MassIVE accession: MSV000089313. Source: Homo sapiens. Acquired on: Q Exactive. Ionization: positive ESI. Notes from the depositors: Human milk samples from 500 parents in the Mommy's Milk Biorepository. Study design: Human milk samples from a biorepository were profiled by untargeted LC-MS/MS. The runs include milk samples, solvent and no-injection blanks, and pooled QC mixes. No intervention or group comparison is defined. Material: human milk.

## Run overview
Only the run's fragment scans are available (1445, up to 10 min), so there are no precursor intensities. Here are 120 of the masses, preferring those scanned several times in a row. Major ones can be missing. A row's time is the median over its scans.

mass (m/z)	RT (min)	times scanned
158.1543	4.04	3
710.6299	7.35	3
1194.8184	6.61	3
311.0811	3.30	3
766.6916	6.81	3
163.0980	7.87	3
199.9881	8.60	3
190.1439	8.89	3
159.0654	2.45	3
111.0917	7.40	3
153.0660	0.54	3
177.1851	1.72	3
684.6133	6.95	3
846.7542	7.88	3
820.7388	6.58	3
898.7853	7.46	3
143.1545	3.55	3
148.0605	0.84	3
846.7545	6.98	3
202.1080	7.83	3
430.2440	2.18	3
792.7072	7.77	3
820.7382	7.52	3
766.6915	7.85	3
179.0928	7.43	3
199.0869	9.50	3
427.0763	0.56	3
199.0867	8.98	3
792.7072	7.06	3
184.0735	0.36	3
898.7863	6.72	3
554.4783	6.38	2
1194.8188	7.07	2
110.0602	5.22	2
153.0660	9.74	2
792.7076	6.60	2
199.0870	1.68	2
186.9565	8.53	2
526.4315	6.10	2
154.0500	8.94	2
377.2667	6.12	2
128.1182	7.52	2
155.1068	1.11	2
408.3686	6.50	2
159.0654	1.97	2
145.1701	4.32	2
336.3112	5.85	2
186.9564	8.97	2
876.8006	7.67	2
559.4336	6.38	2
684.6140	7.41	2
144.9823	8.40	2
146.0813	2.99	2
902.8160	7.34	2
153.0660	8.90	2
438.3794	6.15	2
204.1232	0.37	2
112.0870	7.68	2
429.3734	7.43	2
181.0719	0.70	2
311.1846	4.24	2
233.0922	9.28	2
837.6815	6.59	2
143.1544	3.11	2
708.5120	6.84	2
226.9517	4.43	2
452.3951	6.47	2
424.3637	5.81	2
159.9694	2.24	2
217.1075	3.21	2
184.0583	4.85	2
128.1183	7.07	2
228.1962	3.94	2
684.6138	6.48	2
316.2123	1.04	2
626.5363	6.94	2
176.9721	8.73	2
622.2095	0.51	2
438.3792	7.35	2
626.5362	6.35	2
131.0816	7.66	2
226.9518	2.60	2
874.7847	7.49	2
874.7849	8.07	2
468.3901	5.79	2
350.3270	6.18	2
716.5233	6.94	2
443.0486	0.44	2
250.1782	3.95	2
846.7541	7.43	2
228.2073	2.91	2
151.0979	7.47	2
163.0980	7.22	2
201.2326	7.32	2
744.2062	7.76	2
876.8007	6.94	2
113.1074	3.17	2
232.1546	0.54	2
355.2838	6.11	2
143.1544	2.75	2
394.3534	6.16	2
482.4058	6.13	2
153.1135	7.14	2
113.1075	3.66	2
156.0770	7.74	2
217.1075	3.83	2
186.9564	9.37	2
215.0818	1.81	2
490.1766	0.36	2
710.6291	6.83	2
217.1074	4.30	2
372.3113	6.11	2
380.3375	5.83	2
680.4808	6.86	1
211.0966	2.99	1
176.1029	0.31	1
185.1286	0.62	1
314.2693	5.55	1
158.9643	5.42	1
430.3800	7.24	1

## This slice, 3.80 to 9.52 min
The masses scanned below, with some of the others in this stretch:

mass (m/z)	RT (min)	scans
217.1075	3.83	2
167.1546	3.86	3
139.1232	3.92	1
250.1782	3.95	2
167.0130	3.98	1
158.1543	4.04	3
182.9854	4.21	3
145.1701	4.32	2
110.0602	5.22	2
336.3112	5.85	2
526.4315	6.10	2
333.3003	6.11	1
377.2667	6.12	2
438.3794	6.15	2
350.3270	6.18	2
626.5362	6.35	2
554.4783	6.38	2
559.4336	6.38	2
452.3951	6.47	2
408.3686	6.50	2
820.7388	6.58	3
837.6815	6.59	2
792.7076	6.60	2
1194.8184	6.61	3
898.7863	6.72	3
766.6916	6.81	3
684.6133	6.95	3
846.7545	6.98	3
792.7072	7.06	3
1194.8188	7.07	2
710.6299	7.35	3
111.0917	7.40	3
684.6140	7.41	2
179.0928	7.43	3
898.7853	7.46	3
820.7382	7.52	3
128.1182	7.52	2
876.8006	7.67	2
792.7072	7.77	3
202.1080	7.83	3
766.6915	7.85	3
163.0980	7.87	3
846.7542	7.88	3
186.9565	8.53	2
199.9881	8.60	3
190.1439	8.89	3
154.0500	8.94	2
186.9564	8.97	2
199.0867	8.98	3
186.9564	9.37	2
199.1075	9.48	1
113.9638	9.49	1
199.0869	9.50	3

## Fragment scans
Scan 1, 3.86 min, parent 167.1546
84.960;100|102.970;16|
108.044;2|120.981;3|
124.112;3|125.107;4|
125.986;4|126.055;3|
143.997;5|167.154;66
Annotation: Ion formula probably C10H19N2+. This ion alone may not settle the call. Much of the strong signal is not assigned to this ion.

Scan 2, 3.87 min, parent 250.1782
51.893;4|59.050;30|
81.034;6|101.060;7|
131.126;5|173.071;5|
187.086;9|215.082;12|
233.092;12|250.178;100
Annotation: The ion is C13H25NNaO2+. This ion alone may not settle the call.

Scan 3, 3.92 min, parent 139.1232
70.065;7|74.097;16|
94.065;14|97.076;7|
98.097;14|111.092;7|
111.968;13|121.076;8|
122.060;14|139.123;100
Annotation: Assigned ions: 111.092 C6H11N2+, 98.097 C6H12N+, 97.076 C5H9N2+, 94.065 C6H8N+, 74.097 C4H12N+, 70.065 C4H8N+. Ion formula probably C8H15N2+.

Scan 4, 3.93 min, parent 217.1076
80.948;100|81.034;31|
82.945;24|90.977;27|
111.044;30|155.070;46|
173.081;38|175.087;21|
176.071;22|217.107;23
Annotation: Ion formula probably C10H17O5+. The call may need more than this one scan.

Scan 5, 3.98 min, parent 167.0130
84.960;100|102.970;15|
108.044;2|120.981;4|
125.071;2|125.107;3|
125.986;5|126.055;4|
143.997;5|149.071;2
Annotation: Likely inorganic or metal-containing ion.

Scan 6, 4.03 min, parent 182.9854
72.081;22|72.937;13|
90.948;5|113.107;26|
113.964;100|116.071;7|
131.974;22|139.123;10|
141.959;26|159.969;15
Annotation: Likely inorganic or metal-containing ion.

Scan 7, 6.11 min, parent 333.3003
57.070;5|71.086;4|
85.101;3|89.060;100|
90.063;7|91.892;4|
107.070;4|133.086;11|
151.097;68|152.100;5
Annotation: Assigned product ions: 151.097 C6H15O4+, 71.086 C5H11+, 57.070 C4H9+. Tentatively 2-[2-(2-tridecoxyethoxy)ethoxy]ethanol, CCCCCCCCCCCCCOCCOCCOCCO or a related isomer (C19H40O4, [M+H]+). Class: Organooxygen compounds.

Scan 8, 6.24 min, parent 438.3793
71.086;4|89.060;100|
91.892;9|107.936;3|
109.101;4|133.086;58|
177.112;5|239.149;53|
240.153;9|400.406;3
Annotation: Ion C23H52NO6+, likely [M+NH4]+ of C23H48O6; structure open. Class: Organooxygen compounds.
Ranked candidates for C23H48O6 [M+NH4]+: 2-[2-[2-[2-(2-tridecoxyethoxy)ethoxy]ethoxy]ethoxy]ethanol, CCCCCCCCCCCCCOCCOCCOCCOCCOCCO, p=0.13 | CCCCCCCCCCCC(C)OCCOCCOCCOCCOCCO (in silico), p=0.08 | CCCCCCCC(CCCCC)OCCOCCOCCOCCOCCO, p=0.03 | none of these, p=0.76

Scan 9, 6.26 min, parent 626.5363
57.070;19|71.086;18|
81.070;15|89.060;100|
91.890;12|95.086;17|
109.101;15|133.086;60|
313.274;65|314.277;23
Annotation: Fragment formulas: 313.274 C19H37O3+, 109.101 C8H13+, 95.086 C7H11+, 81.070 C6H9+, 71.086 C5H11+, 57.070 C4H9+. Ion formula probably C37H72NO6+.

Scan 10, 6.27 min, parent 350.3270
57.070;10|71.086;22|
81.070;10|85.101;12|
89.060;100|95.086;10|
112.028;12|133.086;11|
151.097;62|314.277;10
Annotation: Elutes with scan 7, and together they fit one molecule, C19H40O4, as [M+H]+ there and [M+NH4]+ here. Assigned product ions: 151.097 C6H15O4+, 85.101 C6H13+, 71.086 C5H11+. Tentatively 2-[2-(2-tridecoxyethoxy)ethoxy]ethanol, CCCCCCCCCCCCCOCCOCCOCCO or a related isomer (C19H40O4, [M+NH4]+). Class: Organooxygen compounds.

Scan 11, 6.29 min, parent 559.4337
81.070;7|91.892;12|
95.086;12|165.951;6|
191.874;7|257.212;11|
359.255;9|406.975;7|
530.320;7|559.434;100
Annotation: Ion formula probably C33H60NaO5+. A better scan would help confirm this.

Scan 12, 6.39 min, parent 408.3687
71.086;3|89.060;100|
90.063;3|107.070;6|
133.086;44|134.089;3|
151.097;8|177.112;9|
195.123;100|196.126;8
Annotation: Tentatively 2-[2-[2-(2-tetradecoxyethoxy)ethoxy]ethoxy]ethanol, CCCCCCCCCCCCCCOCCOCCOCCOCCO or a related isomer (C22H46O5, [M+NH4]+). Class: Organooxygen compounds.

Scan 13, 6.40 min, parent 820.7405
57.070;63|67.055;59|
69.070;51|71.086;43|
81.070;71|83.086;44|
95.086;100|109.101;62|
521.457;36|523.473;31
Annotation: Ion C51H98NO6+, likely [M+NH4]+ of C51H94O6; structure open.

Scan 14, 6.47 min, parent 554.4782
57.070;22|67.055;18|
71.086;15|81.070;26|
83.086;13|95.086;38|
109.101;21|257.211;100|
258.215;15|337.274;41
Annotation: [M+NH4]+ of DG 12:0_18:2, C33H60O5 (rule-based lipid annotation).

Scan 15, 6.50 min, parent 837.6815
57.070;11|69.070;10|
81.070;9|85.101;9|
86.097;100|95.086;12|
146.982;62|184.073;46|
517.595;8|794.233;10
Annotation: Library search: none. No formula scored well. Low-mass fragments fit 95.086 C7H11+, 86.097 C5H12N+, 81.070 C6H9+, 69.070 C5H9+, 57.070 C4H9+.

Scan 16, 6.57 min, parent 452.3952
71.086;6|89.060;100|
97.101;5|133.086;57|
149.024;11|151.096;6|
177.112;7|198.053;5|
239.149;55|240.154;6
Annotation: [M+NH4]+ of C24H50O6; probably CCCCCCCCCCCCCCOCCOCCOCCOCCOCCO or a near isomer. Class: Organooxygen compounds.

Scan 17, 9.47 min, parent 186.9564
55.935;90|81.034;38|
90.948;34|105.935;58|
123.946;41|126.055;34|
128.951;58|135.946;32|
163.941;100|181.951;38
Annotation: Likely inorganic or metal-containing ion.

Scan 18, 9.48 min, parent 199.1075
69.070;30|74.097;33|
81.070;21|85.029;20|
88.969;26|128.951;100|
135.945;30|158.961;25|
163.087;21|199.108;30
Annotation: Ion formula probably C9H15N2O3+. The call may need more than this one scan.

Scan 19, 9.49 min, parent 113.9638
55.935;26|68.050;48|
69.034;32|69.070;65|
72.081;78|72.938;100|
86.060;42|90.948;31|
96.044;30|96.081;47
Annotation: Reads as iron adduct ion (FeC2H4NO+). A better scan would help confirm this.

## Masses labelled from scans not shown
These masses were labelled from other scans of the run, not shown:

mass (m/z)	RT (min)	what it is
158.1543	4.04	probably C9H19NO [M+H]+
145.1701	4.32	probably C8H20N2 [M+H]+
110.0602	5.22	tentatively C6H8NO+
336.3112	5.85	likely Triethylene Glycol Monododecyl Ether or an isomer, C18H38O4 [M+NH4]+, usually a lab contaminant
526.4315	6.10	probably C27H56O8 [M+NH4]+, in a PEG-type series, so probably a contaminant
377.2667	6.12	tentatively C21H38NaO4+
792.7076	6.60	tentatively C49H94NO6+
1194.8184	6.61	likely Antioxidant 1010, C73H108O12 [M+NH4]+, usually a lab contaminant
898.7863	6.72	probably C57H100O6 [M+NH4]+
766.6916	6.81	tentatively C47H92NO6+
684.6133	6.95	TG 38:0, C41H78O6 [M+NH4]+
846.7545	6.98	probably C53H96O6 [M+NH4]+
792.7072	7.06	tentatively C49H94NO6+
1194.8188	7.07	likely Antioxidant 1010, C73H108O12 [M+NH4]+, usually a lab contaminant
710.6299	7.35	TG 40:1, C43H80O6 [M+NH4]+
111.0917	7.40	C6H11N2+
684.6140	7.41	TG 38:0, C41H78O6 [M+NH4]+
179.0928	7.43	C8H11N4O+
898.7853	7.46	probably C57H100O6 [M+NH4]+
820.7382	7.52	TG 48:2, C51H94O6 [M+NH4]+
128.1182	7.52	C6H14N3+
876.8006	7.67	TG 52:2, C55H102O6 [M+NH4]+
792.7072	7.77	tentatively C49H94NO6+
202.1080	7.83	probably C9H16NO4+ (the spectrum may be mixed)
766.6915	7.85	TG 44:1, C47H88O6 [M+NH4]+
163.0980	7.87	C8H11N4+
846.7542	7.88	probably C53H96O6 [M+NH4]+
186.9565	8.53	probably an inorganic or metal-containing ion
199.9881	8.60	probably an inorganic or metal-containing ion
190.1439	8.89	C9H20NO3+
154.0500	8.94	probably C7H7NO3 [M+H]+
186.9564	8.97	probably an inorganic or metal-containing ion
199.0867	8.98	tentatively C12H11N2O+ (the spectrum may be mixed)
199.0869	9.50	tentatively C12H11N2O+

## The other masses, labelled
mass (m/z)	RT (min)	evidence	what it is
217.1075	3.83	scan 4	tentatively C10H17O5+
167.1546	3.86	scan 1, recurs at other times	tentatively C10H19N2+ (the spectrum may be mixed) (perhaps background, or a peak's tail)
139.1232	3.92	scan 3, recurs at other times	tentatively C8H15N2+ (perhaps background, or a peak's tail)
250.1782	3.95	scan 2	probably C13H25NNaO2+
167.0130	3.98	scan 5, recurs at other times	probably an inorganic or metal-containing ion (perhaps background, or a peak's tail)
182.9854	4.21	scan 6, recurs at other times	probably an inorganic or metal-containing ion (perhaps background, or a peak's tail)
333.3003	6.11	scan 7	tentatively 2-[2-(2-tridecoxyethoxy)ethoxy]ethanol or an isomer, C19H40O4 [M+H]+, usually a lab contaminant
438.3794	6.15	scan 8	probably C23H48O6 [M+NH4]+, in a PEG-type series, so probably a contaminant
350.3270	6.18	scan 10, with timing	probably [M+NH4]+ of the molecule that gives 333.3003 (tentatively 2-[2-(2-tridecoxyethoxy)ethoxy]ethanol or an isomer), usually a lab contaminant
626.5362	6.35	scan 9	tentatively C37H72NO6+
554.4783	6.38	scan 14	DG 12:0_18:2, C33H60O5 [M+NH4]+
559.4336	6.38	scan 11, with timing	probably [M+Na]+ of the molecule that gives 554.4783 (DG 12:0_18:2)
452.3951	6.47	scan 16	likely CCCCCCCCCCCCCCOCCOCCOCCOCCOCCO or an isomer, C24H50O6 [M+NH4]+, usually a lab contaminant
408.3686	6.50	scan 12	tentatively 2-[2-[2-(2-tetradecoxyethoxy)ethoxy]ethoxy]ethanol or an isomer, C22H46O5 [M+NH4]+, usually a lab contaminant
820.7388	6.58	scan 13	probably C51H94O6 [M+NH4]+
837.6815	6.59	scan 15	no label
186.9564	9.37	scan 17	probably an inorganic or metal-containing ion
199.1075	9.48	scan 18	tentatively C9H15N2O3+
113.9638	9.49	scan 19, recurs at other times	probably an iron adduct ion (perhaps background, or a peak's tail)

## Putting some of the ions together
- At 6.11 min, 2 masses probably come from one molecule, tentatively 2-[2-(2-tridecoxyethoxy)ethoxy]ethanol or an isomer (C19H40O4), usually a lab contaminant: 333.3003 [M+H]+ and 350.3270 [M+NH4]+.
- At 6.38 min, 2 masses probably come from one molecule, DG 12:0_18:2 (C33H60O5): 554.4783 [M+NH4]+ and 559.4336 [M+Na]+.